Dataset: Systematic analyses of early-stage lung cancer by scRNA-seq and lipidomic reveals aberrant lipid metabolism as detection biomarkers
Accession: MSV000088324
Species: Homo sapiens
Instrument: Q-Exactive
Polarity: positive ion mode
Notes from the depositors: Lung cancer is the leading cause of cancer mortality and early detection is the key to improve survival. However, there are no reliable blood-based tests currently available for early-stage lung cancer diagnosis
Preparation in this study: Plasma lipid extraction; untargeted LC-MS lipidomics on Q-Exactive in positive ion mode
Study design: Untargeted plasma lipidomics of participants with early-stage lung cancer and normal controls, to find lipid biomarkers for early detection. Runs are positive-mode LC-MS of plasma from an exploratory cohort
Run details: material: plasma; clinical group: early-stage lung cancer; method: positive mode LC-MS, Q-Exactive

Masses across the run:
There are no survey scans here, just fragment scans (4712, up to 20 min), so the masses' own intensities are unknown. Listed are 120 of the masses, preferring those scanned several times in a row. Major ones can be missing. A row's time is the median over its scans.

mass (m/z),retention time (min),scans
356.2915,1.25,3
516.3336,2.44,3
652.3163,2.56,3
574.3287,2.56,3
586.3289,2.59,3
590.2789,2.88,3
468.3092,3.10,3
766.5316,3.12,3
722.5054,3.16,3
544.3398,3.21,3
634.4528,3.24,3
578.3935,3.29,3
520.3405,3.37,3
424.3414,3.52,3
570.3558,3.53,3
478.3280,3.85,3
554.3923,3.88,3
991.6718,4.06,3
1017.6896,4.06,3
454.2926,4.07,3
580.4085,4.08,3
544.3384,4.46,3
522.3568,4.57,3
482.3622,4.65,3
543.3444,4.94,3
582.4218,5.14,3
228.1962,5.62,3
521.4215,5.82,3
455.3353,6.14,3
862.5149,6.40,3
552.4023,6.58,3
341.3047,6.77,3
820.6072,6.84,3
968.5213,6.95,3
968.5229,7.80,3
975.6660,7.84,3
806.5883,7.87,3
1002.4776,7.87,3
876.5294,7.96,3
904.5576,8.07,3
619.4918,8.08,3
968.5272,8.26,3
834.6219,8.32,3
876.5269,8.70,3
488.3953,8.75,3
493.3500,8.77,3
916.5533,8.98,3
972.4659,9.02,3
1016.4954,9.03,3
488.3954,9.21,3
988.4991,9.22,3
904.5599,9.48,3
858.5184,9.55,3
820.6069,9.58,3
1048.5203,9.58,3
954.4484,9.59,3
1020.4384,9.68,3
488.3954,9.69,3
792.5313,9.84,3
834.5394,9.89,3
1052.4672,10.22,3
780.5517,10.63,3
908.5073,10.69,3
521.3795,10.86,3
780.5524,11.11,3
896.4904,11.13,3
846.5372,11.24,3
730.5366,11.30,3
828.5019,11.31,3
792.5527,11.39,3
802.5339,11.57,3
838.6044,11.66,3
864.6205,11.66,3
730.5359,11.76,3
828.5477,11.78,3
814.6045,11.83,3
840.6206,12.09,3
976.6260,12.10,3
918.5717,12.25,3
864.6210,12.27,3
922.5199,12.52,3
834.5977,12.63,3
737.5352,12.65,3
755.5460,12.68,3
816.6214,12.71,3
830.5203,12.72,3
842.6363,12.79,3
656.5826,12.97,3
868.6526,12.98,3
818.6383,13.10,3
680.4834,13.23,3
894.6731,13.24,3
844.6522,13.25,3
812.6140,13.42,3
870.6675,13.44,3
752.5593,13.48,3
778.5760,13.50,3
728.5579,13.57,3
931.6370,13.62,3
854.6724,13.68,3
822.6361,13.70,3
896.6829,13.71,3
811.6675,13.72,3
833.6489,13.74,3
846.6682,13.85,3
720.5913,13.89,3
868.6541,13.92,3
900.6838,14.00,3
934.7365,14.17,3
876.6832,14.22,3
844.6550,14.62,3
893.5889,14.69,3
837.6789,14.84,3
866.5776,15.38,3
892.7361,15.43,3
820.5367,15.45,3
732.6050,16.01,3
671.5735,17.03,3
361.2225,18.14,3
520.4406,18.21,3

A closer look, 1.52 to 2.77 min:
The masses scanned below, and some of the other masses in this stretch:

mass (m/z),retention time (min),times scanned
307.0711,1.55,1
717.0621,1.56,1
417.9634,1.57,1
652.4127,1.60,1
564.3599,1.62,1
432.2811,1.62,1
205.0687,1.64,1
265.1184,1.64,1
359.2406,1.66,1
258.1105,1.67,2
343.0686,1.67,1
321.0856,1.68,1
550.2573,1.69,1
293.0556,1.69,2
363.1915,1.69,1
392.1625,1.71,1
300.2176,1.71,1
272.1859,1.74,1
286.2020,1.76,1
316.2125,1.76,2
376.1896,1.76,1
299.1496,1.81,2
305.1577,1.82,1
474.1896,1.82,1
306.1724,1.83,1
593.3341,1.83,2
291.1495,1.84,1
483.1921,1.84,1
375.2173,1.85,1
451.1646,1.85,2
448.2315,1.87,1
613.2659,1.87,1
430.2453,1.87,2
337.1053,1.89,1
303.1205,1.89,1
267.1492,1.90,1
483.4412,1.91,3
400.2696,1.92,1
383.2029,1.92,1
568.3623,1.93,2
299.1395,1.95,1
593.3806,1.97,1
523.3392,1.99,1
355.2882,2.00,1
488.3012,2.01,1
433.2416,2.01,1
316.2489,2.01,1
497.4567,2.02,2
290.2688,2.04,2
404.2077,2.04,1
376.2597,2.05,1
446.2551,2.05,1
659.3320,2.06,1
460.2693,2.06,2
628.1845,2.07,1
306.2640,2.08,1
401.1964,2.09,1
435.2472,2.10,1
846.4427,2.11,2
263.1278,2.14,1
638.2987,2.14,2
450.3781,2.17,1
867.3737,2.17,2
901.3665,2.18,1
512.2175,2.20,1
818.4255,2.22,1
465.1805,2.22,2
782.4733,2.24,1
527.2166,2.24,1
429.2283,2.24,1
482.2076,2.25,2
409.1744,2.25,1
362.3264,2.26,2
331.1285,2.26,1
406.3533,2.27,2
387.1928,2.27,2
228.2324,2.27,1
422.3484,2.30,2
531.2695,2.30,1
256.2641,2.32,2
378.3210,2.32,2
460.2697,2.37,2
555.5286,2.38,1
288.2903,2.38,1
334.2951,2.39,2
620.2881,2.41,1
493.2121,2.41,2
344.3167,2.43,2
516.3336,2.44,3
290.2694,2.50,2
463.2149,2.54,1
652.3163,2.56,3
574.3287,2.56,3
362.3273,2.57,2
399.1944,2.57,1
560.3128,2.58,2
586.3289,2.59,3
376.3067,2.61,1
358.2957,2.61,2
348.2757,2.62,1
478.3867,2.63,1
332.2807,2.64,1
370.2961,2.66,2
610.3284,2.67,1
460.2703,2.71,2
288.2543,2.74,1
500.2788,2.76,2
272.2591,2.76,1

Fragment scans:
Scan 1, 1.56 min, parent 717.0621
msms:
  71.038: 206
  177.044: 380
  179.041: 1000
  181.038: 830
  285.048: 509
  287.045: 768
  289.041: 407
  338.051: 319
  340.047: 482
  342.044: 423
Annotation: Unknown.

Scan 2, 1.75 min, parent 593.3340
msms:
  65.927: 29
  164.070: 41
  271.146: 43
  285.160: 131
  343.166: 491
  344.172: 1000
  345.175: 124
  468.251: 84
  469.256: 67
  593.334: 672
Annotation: C33H45N4O6+; most likely C33H44N4O6 as [M+H]+. No structure assigned. Estimated probability 0.74. Class: Tetrapyrroles and derivatives.
Peaks: 271.146 = C16H19N2O2+ | 285.160 = C17H21N2O2+ | 343.166 = C19H23N2O4+ | 468.251 = C26H34N3O5+ (C7H11NO lost) | 593.334 = C33H45N4O6+ precursor
Chance of each structure for C33H44N4O6 [M+H]+: CCC1=C(C)C(Cc2[nH]c(C=C3N=C(CC4NC(=O)C(C)C4CC)C(C)=C3CCC(=O)O)c(CCC(=O)O)c2C)NC1=O (in silico): 16% | not listed: 84%

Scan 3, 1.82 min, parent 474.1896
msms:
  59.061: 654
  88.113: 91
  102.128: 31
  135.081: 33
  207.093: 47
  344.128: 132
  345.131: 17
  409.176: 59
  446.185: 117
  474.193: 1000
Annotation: Fragments with one fitting formula: 88.113 C5H14N+, 59.061 C2H7N2+.

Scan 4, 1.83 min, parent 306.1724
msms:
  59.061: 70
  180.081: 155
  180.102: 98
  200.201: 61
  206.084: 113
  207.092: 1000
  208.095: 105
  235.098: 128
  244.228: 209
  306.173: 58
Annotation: C18H20N5+; most likely C18H19N5 as [M+H]+. No structure assigned. Estimated probability 0.72.
Peaks: 59.061 = C2H7N2+ | 180.081 = C13H10N+ (C5H10N4 lost) | 206.084 = C14H10N2+• | 207.092 = C14H11N2+ (C4H9N3 lost) | 235.098 = C14H11N4+ (C4H9N lost) | 306.173 = C18H20N5+ precursor
Chance of each structure for C18H19N5 [M+H]+: C=CCN(C)Cc1ccc(-c2ccccc2-c2nn[nH]n2)cc1 (in silico): 6% | CC(C)C=NCc1ccc(-c2ccccc2-c2nn[nH]n2)cc1: 5% | not listed: 89%

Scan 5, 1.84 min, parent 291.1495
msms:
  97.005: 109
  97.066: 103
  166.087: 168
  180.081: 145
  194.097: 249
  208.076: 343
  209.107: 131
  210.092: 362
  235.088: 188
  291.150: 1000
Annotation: Neutral losses: C4H8 to 235.088. Ranked ion formulas (unconfirmed): C19H19N2O+, score 0.68. Top candidate: [M+H]+ of C19H18N2O. Under C19H19N2O+: assigned ions: 235.088 C15H11N2O+, 210.092 C14H12NO+, 209.107 C14H13N2+, 208.076 C14H10NO+, 194.097 C14H12N+, 180.081 C13H10N+, 97.066 C6H9O+.

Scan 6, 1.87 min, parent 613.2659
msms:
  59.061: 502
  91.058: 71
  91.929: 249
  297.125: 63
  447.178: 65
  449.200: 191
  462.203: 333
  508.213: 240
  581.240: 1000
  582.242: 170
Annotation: C34H37N4O7+; most likely C34H36N4O7 as [M+H]+. No structure assigned. Estimated probability 0.84. Class: Tetrapyrroles and derivatives.
Peaks: 59.061 = C2H7N2+ | 297.125 = C17H17N2O3+ | 462.203 = C26H28N3O5+ (C8H9NO2 lost) | 581.240 = C33H33N4O6+ (CH4O lost)

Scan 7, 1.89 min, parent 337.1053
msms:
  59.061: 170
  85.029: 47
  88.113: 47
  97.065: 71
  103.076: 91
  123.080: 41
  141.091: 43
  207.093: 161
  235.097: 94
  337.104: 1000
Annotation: Ion formula probably C15H22KO6+. This ion alone may not settle the call. Estimated probability 0.76.
Peaks: 85.029 = C4H5O2+ | 97.065 = C6H9O+ | 103.076 = C5H11O2+ | 123.080 = C8H11O+ | 141.091 = C8H13O2+ (C7H9KO4 lost) | 235.097 = C13H15O4+ | 337.104 = C15H22KO6+ precursor

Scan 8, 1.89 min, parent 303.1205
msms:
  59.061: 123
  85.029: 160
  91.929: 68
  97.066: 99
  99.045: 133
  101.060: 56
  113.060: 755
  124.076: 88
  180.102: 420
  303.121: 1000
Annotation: Fragments with one fitting formula: 85.029 C4H5O2+, 59.061 C2H7N2+.

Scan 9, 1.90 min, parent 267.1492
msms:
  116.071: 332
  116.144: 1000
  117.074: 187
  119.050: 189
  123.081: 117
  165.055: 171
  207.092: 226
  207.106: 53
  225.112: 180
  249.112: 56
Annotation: Fragments with one fitting formula: 116.144 C7H18N+, 116.071 C5H10NO2+.

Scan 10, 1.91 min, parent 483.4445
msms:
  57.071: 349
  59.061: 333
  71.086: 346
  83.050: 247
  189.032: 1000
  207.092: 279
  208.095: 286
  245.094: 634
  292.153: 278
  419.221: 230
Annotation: Ion formula probably C30H59O4+. Much of the strong signal is not assigned to this ion.

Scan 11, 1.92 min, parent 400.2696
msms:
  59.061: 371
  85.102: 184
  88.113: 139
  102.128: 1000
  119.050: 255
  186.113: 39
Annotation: Fragments with one fitting formula: 102.128 C6H16N+, 88.113 C5H14N+, 85.102 C6H13+, 59.061 C2H7N2+.

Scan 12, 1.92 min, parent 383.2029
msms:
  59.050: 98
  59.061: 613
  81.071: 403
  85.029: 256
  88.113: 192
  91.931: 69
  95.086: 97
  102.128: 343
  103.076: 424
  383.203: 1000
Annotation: Ion formula probably C18H32NaO7+. A better scan would help confirm this. Estimated probability 0.70.
Peaks: 59.050 = C3H7O+ | 81.071 = C6H9+ | 85.029 = C4H5O2+ | 95.086 = C7H11+ | 103.076 = C5H11O2+ | 383.203 = C18H32NaO7+ precursor

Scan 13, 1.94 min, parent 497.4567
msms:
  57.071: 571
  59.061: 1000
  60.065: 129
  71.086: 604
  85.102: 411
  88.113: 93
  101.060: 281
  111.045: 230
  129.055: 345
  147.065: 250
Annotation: Composition C31H61O4+; not identified further. Estimated probability 0.98. Class: Fatty Acyls.
Peaks: 57.071 = C4H9+ | 71.086 = C5H11+ | 85.102 = C6H13+ | 101.060 = C5H9O2+ | 111.045 = C6H7O2+ | 129.055 = C6H9O3+ | 147.065 = C6H11O4+

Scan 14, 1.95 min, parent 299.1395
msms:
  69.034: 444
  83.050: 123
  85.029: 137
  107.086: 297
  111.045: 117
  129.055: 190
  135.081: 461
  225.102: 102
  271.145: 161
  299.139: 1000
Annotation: Ion formula probably C17H19N2O3+. A better scan would help confirm this. Estimated probability 0.79.
Peaks: 69.034 = C4H5O+ | 83.050 = C5H7O+ | 85.029 = C4H5O2+ | 107.086 = C8H11+ (C9H8N2O3 lost) | 111.045 = C6H7O2+ (C11H12N2O lost) | 129.055 = C6H9O3+ (C11H10N2 lost) | 135.081 = C9H11O+ (C8H8N2O2 lost) | 225.102 = C14H13N2O+ (C3H6O2 lost) | 271.145 = C16H19N2O2+ (CO lost) | 299.139 = C17H19N2O3+ precursor

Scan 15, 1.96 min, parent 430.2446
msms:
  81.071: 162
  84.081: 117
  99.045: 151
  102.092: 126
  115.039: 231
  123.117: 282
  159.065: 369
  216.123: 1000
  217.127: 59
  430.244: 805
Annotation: Likely COC(=O)CCC(=O)OCCN1C(C)(C)CC(OC(=O)CCC(=O)OC)CC1(C)C (C21H35NO8, [M+H]+). Estimated probability 0.78. Class: Carboxylic acids and derivatives.
Peaks: 81.071 = C6H9+ | 84.081 = C5H10N+ tetrahydropyridinium (piperidine type) | 99.045 = C5H7O2+ | 102.092 = C5H12NO+ | 115.039 = C5H7O3+ (piece *C(=O)CCC(=O)OC) | 123.117 = C9H15+ | 159.065 = C7H11O4+ (piece *CCOC(=O)CCC(=O)OC) | 216.123 = C10H18NO4+ | 430.244 = C21H36NO8+ precursor
Chance of each structure for C21H35NO8 [M+H]+: COC(=O)CCC(=O)OCCN1C(C)(C)CC(OC(=O)CCC(=O)OC)CC1(C)C: 78% | not listed: 22%

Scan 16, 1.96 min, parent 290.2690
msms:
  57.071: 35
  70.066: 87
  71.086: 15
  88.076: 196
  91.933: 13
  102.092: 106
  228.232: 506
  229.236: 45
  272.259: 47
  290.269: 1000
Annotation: [M+H]+ of C16H35NO3; probably 2-[decyl-[2-(2-hydroxyethoxy)ethyl]amino]ethanol, CCCCCCCCCCN(CCO)CCOCCO or a near isomer. Estimated probability 0.72.
Peaks: 57.071 = C4H9+ | 70.066 = C4H8N+ | 88.076 = C4H10NO+ | 102.092 = C5H12NO+ (C11H24O2 lost) | 228.232 = C14H30NO+ (C2H6O2 lost) | 272.259 = C16H34NO2+ (H2O lost) | 290.269 = C16H36NO3+ precursor

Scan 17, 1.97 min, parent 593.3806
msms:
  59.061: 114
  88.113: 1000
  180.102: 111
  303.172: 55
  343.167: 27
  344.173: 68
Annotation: Fragments with one fitting formula: 88.113 C5H14N+, 59.061 C2H7N2+. Ranked ion formulas (unconfirmed): C32H53N2O8+, score 0.10.

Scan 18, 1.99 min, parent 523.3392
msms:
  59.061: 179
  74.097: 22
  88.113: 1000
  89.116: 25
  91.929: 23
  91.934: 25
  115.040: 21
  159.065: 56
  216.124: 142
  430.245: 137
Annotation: Fragments with one fitting formula: 88.113 C5H14N+, 59.061 C2H7N2+. Ranked ion formulas (unconfirmed): C28H47N2O7+, score 0.23.

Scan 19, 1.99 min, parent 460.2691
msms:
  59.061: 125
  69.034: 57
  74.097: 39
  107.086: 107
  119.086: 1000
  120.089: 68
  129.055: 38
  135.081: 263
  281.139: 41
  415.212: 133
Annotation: Neutral losses: C2H7N to 415.212. Fragments with one fitting formula: 119.086 C9H11+, 107.086 C8H11+, 69.034 C4H5O+, 59.061 C2H7N2+. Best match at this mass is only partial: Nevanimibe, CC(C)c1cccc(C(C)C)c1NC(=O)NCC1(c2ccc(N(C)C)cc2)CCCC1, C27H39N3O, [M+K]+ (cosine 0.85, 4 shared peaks).

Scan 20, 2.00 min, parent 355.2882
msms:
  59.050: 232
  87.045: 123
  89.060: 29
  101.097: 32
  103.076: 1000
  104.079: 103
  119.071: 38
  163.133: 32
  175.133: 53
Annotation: C17H40NO6+; most likely C17H36O6 as [M+NH4]+. No structure assigned. What was isolated is the M+1 isotope of that ion. Estimated probability 0.79.

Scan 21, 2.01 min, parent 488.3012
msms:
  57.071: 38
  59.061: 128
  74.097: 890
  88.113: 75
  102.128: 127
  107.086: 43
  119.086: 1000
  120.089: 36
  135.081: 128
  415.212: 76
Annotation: Ranked ion formulas (unconfirmed): C28H42NO6+, score 0.64. Under C28H42NO6+: fragment formulas: 415.212 C24H31O6+, 135.081 C9H11O+, 119.086 C9H11+, 107.086 C8H11+, 102.128 C6H16N+, 88.113 C5H14N+, 74.097 C4H12N+.

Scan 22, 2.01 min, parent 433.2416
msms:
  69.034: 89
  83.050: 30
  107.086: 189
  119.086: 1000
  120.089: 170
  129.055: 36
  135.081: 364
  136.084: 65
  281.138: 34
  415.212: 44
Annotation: Fragments with one fitting formula: 119.086 C9H11+, 107.086 C8H11+, 69.034 C4H5O+.

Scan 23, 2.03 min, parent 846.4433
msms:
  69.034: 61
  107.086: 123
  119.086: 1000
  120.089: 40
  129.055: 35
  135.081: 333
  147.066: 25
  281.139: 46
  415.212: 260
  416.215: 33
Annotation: Fragments with one fitting formula: 119.086 C9H11+, 107.086 C8H11+, 69.034 C4H5O+.

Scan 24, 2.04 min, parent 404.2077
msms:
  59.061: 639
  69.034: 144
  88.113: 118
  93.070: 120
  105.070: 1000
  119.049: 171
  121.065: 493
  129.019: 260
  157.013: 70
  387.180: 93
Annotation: C22H30NO6+; most likely C22H26O6 as [M+NH4]+. No structure assigned. Estimated probability 0.90.
Peaks: 69.034 = C4H5O+ | 93.070 = C7H9+ | 105.070 = C8H9+ | 119.049 = C8H7O+ | 121.065 = C8H9O+ | 129.019 = C5H5O4+ | 157.013 = C6H5O5+ | 387.180 = C22H27O6+ (NH3 lost)
Chance of each structure for C22H26O6 [M+NH4]+: Cc1ccc(C2OC3COC(c4ccc(C)cc4)OC3C(C(O)CO)O2)cc1: 47% | Cc1ccc(C2OCC(C(O)C(O)C3COC(c4ccc(C)cc4)O3)O2)cc1: 9% | Cc1ccccc1C1OC2COC(c3ccccc3C)OC2C(C(O)CO)O1: 4% | Cc1ccc(C2OCC(C3OC(c4ccc(C)cc4)OC3C(O)CO)O2)cc1: 3% | not listed: 37%

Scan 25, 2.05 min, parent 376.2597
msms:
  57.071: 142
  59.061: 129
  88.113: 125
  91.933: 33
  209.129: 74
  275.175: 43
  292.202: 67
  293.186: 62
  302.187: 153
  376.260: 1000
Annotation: Tentatively CC(C)(C)C(=O)Nc1cc(NC(=O)C(C)(C)C)cc(NC(=O)C(C)(C)C)c1 (C21H33N3O3, [M+H]+). Estimated probability 0.65. Class: Benzene and substituted derivatives.
Peaks: 57.071 = C4H9+ | 59.061 = C2H7N2+ | 88.113 = C5H14N+ | 209.129 = C11H17N2O2+ (C10H17NO lost) | 275.175 = C16H23N2O2+ (C5H11NO lost) | 292.202 = C16H26N3O2+ (C5H8O lost) | 293.186 = C16H25N2O3+ (C5H9N lost) | 302.187 = C17H24N3O2+ (C4H10O lost) | 376.260 = C21H34N3O3+ precursor
Chance of each structure for C21H33N3O3 [M+H]+: CC(C)(C)C(=O)Nc1cc(NC(=O)C(C)(C)C)cc(NC(=O)C(C)(C)C)c1: 65% | CC(C)(C)C(=O)Nc1cccc(NC(=O)C(C)(C)C)c1NC(=O)C(C)(C)C: 4% | N-[3,5-bis(2-methylbutanoylamino)phenyl]-2-methylbutanamide, CCC(C)C(=O)Nc1cc(NC(=O)C(C)CC)cc(NC(=O)C(C)CC)c1: 4% | CC(C)CC(=O)Nc1cc(NC(=O)C(C)(C)C)cc(NC(=O)C(C)(C)C)c1: 3% | not listed: 24%

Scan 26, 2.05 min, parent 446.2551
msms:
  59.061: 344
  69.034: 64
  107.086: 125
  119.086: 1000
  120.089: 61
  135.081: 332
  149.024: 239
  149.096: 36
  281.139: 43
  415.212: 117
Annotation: C25H36NO6+; most likely C25H32O6 as [M+NH4]+. No structure assigned. A better scan would help confirm this. Estimated probability 0.80.
Peaks: 69.034 = C4H5O+ | 107.086 = C8H11+ | 119.086 = C9H11+ | 135.081 = C9H11O+ | 149.024 = C8H5O3+ | 281.139 = C15H21O5+ (C10H15NO lost) | 415.212 = C24H31O6+ (CH5N lost)
Chance of each structure for C25H32O6 [M+NH4]+: Cc1ccc(C2OC(C(O)CO)C3OC(c4ccc(C)c(C)c4)OC(C)C3O2)cc1C: 11% | Cc1ccc(C2OC3COC(c4ccc(C(C)C)cc4)OC3C(C(O)CO)O2)cc1C: 7% | Cc1ccc(C2OCC3OC(c4ccc(C(C)C)cc4)OC(C(O)CO)C3O2)cc1C: 4% | not listed: 78%

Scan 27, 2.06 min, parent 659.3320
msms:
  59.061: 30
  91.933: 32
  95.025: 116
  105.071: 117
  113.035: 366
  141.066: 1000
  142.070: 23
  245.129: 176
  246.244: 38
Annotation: Fragments with one fitting formula: 141.066 C6H9N2O2+, 105.071 C8H9+.

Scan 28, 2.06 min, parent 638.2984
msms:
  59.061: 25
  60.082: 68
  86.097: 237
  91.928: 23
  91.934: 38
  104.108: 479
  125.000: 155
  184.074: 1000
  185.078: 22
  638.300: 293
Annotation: Fragments with one fitting formula: 104.108 C5H14NO+, 86.097 C5H12N+, 60.082 C3H10N+.

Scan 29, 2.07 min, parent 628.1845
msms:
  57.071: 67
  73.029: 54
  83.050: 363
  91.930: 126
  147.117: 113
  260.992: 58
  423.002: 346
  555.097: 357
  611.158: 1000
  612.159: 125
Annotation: Neutral losses: NH3 to 611.158. Fragments with one fitting formula: 147.117 C11H15+, 73.029 C3H5O2+, 57.071 C4H9+. Ranked ion formulas (unconfirmed): C34H31ClN3O7+, score 0.13.

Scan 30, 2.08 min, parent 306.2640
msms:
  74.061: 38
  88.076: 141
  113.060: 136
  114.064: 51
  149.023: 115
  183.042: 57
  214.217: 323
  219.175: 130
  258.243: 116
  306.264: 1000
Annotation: Ion formula probably C16H36NO4+. Estimated probability 0.65.
Peaks: 74.061 = C3H8NO+ | 88.076 = C4H10NO+ | 113.060 = C6H9O2+ | 214.217 = C13H28NO+ (C3H8O3 lost) | 258.243 = C15H32NO2+ (CH4O2 lost) | 306.264 = C16H36NO4+ precursor
Chance of each structure for C16H35NO4 [M+H]+: 3-[decyl(2,3-dihydroxypropyl)amino]propane-1,2-diol, CCCCCCCCCCN(CC(O)CO)CC(O)CO: 13% | CCCCCCCCCC[N+]([O-])(CCO)CCOCCO (in silico): 12% | not listed: 75%

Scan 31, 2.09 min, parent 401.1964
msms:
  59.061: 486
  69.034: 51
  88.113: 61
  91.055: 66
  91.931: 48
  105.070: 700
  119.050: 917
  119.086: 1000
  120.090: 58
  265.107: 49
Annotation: Tentatively CCc1ccc(C2OC3COC(c4ccc(C)cc4)OC3C(C(O)CO)O2)cc1 or a related isomer (C23H28O6, [M+H]+). Estimated probability 0.51.
Peaks: 69.034 = C4H5O+ | 91.055 = C7H7+ | 105.070 = C8H9+ | 119.050 = C8H7O+ | 119.086 = C9H11+ | 265.107 = C14H17O5+ (C9H12O lost)
Chance of each structure for C23H28O6 [M+H]+: CCc1ccc(C2OC3COC(c4ccc(C)cc4)OC3C(C(O)CO)O2)cc1: 18% | CCc1ccc(C2OCC3OC(c4ccc(C)cc4)OC(C(O)CO)C3O2)cc1: 13% | Cc1ccc(C2OCC3OC(c4ccc(C)c(C)c4)OC(C(O)CO)C3O2)cc1: 10% | Cc1ccc(C2OC3COC(c4ccc(C)c(C)c4)OC3C(C(O)CO)O2)cc1: 6% | not listed: 53%

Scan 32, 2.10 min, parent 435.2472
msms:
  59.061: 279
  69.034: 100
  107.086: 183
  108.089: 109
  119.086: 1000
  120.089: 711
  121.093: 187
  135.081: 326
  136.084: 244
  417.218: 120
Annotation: Fragments with one fitting formula: 119.086 C9H11+, 107.086 C8H11+, 69.034 C4H5O+, 59.061 C2H7N2+. Ranked ion formulas (unconfirmed): C23H35N2O6+, score 0.20.

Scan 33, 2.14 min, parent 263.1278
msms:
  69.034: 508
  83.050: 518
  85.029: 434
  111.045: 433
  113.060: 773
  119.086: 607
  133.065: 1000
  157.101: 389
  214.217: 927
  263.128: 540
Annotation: C15H19O4+; most likely C15H18O4 as [M+H]+. No structure assigned. Estimated probability 0.82.
Peaks: 69.034 = C4H5O+ (C11H14O3 lost) | 83.050 = C5H7O+ (C10H12O3 lost) | 85.029 = C4H5O2+ (C11H14O2 lost) | 111.045 = C6H7O2+ (C9H12O2 lost) | 113.060 = C6H9O2+ (C9H10O2 lost) | 119.086 = C9H11+ (C6H8O4 lost) | 133.065 = C9H9O+ (C6H10O3 lost) | 157.101 = C12H13+ (C3H6O4 lost) | 263.128 = C15H19O4+ precursor

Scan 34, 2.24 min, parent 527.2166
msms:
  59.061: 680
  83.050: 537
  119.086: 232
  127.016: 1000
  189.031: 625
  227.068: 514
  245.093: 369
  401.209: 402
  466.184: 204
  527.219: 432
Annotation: C22H41O10P2+; most likely C22H40O10P2 as [M+H]+. No structure assigned. Estimated probability 0.88.
Peaks: 83.050 = C5H7O+ | 119.086 = C9H11+ | 127.016 = C2H8O4P+ | 189.031 = C7H10O4P+ | 227.068 = C7H16O6P+ | 245.093 = C11H18O4P+ | 401.209 = C20H34O6P+ (C2H7O4P lost) | 527.219 = C22H41O10P2+ precursor
Chance of each structure for C22H40O10P2 [M+H]+: COP(=O)(OC)OCC(CO)(CO)COP(=O)(OC)Oc1ccc(C(C)(C)C)cc1C(C)(C)C (in silico): 13% | COP(=O)(OC)OCC(CO)(CO)COP(=O)(OC)Oc1c(C(C)(C)C)cccc1C(C)(C)C (in silico): 4% | not listed: 83%

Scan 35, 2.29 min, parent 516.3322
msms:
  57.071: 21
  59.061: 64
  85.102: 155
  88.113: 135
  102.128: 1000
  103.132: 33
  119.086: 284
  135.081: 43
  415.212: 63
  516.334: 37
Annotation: Ranked ion formulas (unconfirmed): C30H46NO6+, score 0.72. Under C30H46NO6+: peaks explained: 415.212 C24H31O6+, 135.081 C9H11O+, 119.086 C9H11+, 102.128 C6H16N+, 88.113 C5H14N+, 85.102 C6H13+.

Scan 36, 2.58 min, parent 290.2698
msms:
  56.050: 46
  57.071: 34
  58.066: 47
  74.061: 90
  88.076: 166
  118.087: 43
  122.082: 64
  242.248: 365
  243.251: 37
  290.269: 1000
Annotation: C16H36NO3+; most likely C16H35NO3 as [M+H]+. No structure assigned. Estimated probability 0.90. Class: Organonitrogen compounds.
Peaks: 56.050 = C3H6N+ | 57.071 = C4H9+ | 58.066 = C3H8N+ | 74.061 = C3H8NO+ | 88.076 = C4H10NO+ | 118.087 = C5H12NO2+ (C11H24O lost) | 122.082 = C4H12NO3+ (C12H24 lost) | 242.248 = C15H32NO+ (CH4O2 lost) | 290.269 = C16H36NO3+ precursor
Chance of each structure for C16H35NO3 [M+H]+: N,N-bis(2-hydroxyethyl)dodecan-1-amine oxide, CCCCCCCCCCCC[N+]([O-])(CCO)CCO: 49% | not listed: 51%

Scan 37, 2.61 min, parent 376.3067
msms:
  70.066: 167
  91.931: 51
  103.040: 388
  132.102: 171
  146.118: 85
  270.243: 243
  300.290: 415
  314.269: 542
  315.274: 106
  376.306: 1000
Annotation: C20H42NO5+; most likely C20H41NO5 as [M+H]+. No structure assigned. Estimated probability 0.83.
Peaks: 70.066 = C4H8N+ | 103.040 = C4H7O3+ | 132.102 = C6H14NO2+ | 146.118 = C7H16NO2+ | 270.243 = C16H32NO2+ (C4H10O3 lost) | 300.290 = C18H38NO2+ (C2H4O3 lost) | 314.269 = C18H36NO3+ (C2H6O2 lost) | 376.306 = C20H42NO5+ precursor

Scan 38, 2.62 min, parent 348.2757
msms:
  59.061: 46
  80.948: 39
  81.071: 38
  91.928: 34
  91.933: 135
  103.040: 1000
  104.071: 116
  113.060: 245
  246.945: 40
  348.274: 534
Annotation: Fragments with one fitting formula: 104.071 C4H10NO2+, 103.040 C4H7O3+. Ranked ion formulas (unconfirmed): C18H38NO5+, score 0.42.

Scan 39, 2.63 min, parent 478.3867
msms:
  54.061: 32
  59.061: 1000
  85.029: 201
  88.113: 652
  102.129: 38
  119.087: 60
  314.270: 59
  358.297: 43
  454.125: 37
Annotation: Fragments with one fitting formula: 119.087 C9H11+, 88.113 C5H14N+, 85.029 C4H5O2+, 59.061 C2H7N2+.

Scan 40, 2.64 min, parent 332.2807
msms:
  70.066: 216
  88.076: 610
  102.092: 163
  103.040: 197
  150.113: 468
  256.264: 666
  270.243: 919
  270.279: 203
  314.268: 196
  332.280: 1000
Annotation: C18H38NO4+; most likely C18H37NO4 as [M+H]+. No structure assigned. Estimated probability 0.96. Class: Fatty Acyls.
Peaks: 70.066 = C4H8N+ | 88.076 = C4H10NO+ | 102.092 = C5H12NO+ | 103.040 = C4H7O3+ | 150.113 = C6H16NO3+ (C12H22O lost) | 256.264 = C16H34NO+ (C2H4O3 lost) | 270.243 = C16H32NO2+ (C2H6O2 lost) | 270.279 = C17H36NO+ (CH2O3 lost) | 332.280 = C18H38NO4+ precursor
Chance of each structure for C18H37NO4 [M+H]+: CCCCCCCCCCCC(=O)N(CCO)CCOCCO (in silico): 17% | not listed: 83%

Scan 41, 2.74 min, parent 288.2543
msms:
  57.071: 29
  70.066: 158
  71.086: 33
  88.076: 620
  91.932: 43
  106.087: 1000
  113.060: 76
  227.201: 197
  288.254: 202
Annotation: Lauryl diethanolamide, C16H33NO3, [M+H]+, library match (level 2). SMILES CCCCCCCCCCCC(=O)N(CCO)CCO The spectrum does not place double bonds or branches. (Fatty Acyls).
Peaks: 57.071 = C4H9+ | 70.066 = C4H8N+ | 71.086 = C5H11+ | 88.076 = C4H10NO+ | 106.087 = C4H12NO2+ (C12H22O lost) | 227.201 = C14H27O2+ (C2H7NO lost) | 288.254 = C16H34NO3+ precursor

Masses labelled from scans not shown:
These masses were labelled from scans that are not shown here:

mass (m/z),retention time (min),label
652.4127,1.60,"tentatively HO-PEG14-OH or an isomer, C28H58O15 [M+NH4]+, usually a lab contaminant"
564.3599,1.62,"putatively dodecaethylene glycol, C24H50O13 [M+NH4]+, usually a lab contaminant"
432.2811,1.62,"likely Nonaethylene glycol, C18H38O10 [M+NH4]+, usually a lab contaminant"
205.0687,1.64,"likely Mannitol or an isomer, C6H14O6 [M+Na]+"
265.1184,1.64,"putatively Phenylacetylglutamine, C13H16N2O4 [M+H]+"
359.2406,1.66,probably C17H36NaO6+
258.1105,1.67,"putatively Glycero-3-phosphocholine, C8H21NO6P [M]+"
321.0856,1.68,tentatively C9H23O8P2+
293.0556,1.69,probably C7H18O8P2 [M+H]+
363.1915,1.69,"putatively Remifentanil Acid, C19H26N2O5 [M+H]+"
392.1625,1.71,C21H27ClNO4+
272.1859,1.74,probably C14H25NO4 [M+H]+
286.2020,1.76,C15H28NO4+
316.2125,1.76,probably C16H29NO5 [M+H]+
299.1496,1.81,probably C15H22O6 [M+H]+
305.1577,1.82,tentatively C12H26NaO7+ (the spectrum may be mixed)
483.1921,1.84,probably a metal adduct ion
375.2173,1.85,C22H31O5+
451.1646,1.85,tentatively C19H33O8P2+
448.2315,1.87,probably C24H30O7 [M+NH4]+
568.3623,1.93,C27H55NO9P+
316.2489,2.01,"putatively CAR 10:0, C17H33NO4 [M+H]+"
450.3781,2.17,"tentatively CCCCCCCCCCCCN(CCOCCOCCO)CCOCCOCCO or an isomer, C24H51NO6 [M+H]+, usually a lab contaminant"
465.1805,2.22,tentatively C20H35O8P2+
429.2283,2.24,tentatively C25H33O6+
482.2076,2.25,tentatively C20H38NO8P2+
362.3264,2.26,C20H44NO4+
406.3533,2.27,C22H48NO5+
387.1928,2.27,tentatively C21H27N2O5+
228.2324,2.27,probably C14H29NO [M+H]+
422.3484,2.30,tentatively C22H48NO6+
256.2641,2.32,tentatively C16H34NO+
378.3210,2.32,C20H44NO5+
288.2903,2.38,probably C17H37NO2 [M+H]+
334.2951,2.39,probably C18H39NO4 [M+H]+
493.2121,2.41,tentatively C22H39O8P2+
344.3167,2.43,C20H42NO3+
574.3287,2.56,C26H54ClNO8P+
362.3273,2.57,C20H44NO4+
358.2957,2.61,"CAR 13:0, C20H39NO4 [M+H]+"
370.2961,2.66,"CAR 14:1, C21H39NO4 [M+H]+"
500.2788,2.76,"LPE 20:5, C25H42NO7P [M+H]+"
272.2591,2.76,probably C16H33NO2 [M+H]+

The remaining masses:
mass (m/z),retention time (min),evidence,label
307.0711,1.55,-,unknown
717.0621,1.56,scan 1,unknown
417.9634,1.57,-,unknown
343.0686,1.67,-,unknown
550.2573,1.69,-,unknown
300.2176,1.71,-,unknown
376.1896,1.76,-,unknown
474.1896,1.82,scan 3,unknown
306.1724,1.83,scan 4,probably C18H19N5 [M+H]+
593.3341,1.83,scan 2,probably C33H44N4O6 [M+H]+
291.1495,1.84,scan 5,unknown
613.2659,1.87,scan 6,probably C34H36N4O7 [M+H]+
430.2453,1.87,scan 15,"likely COC(=O)CCC(=O)OCCN1C(C)(C)CC(OC(=O)CCC(=O)OC)CC1(C)C, C21H35NO8 [M+H]+, usually a lab contaminant"
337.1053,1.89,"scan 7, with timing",probably [M+K]+ of the molecule that gives 299.1496 (C15H22O6)
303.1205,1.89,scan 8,unknown
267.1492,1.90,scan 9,unknown
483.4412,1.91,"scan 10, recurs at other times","tentatively C30H59O4+ (the spectrum may be mixed) (perhaps background, or a peak's tail)"
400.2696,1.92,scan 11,unknown
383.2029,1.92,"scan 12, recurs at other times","tentatively C18H32NaO7+ (perhaps background, or a peak's tail)"
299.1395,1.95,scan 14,tentatively C17H19N2O3+
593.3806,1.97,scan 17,unknown
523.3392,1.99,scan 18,unknown
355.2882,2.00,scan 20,perhaps an isotope peak of C17H40NO6+
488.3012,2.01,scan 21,unknown
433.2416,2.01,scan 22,unknown
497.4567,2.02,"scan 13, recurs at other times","C31H61O4+ (perhaps background, or a peak's tail)"
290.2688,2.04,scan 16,"likely 2-[decyl-[2-(2-hydroxyethoxy)ethyl]amino]ethanol or an isomer, C16H35NO3 [M+H]+, usually a lab contaminant"
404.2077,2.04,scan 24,probably C22H26O6 [M+NH4]+
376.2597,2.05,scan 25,"tentatively CC(C)(C)C(=O)Nc1cc(NC(=O)C(C)(C)C)cc(NC(=O)C(C)(C)C)c1, C21H33N3O3 [M+H]+, usually a lab contaminant"
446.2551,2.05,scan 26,probably C25H32O6 [M+NH4]+
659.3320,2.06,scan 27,unknown
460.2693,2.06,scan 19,unknown
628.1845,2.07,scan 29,unknown
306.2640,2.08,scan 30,tentatively C16H36NO4+
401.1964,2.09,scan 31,"tentatively CCc1ccc(C2OC3COC(c4ccc(C)cc4)OC3C(C(O)CO)O2)cc1 or an isomer, C23H28O6 [M+H]+"
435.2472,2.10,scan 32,unknown
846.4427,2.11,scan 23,unknown
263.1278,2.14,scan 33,probably C15H18O4 [M+H]+
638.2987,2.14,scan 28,unknown
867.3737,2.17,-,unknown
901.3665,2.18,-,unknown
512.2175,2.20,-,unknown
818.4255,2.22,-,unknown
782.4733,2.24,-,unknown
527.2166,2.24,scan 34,probably C22H40O10P2 [M+H]+
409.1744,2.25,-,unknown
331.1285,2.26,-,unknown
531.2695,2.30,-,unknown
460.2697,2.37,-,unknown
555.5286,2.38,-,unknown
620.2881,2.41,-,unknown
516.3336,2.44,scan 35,unknown
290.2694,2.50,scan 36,probably C16H35NO3 [M+H]+
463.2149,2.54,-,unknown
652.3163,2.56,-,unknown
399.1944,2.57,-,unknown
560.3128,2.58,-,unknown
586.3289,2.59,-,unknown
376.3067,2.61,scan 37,probably C20H41NO5 [M+H]+
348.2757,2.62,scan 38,unknown
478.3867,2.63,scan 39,unknown
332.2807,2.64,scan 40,probably C18H37NO4 [M+H]+
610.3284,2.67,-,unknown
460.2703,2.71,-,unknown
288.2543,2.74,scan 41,"putatively Lauryl diethanolamide or an isomer, C16H33NO3 [M+H]+, usually a lab contaminant"

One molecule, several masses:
- At 1.81 min, 2 masses probably come from one molecule, C15H22O6: 299.1496 [M+H]+ and 337.1053 [M+K]+.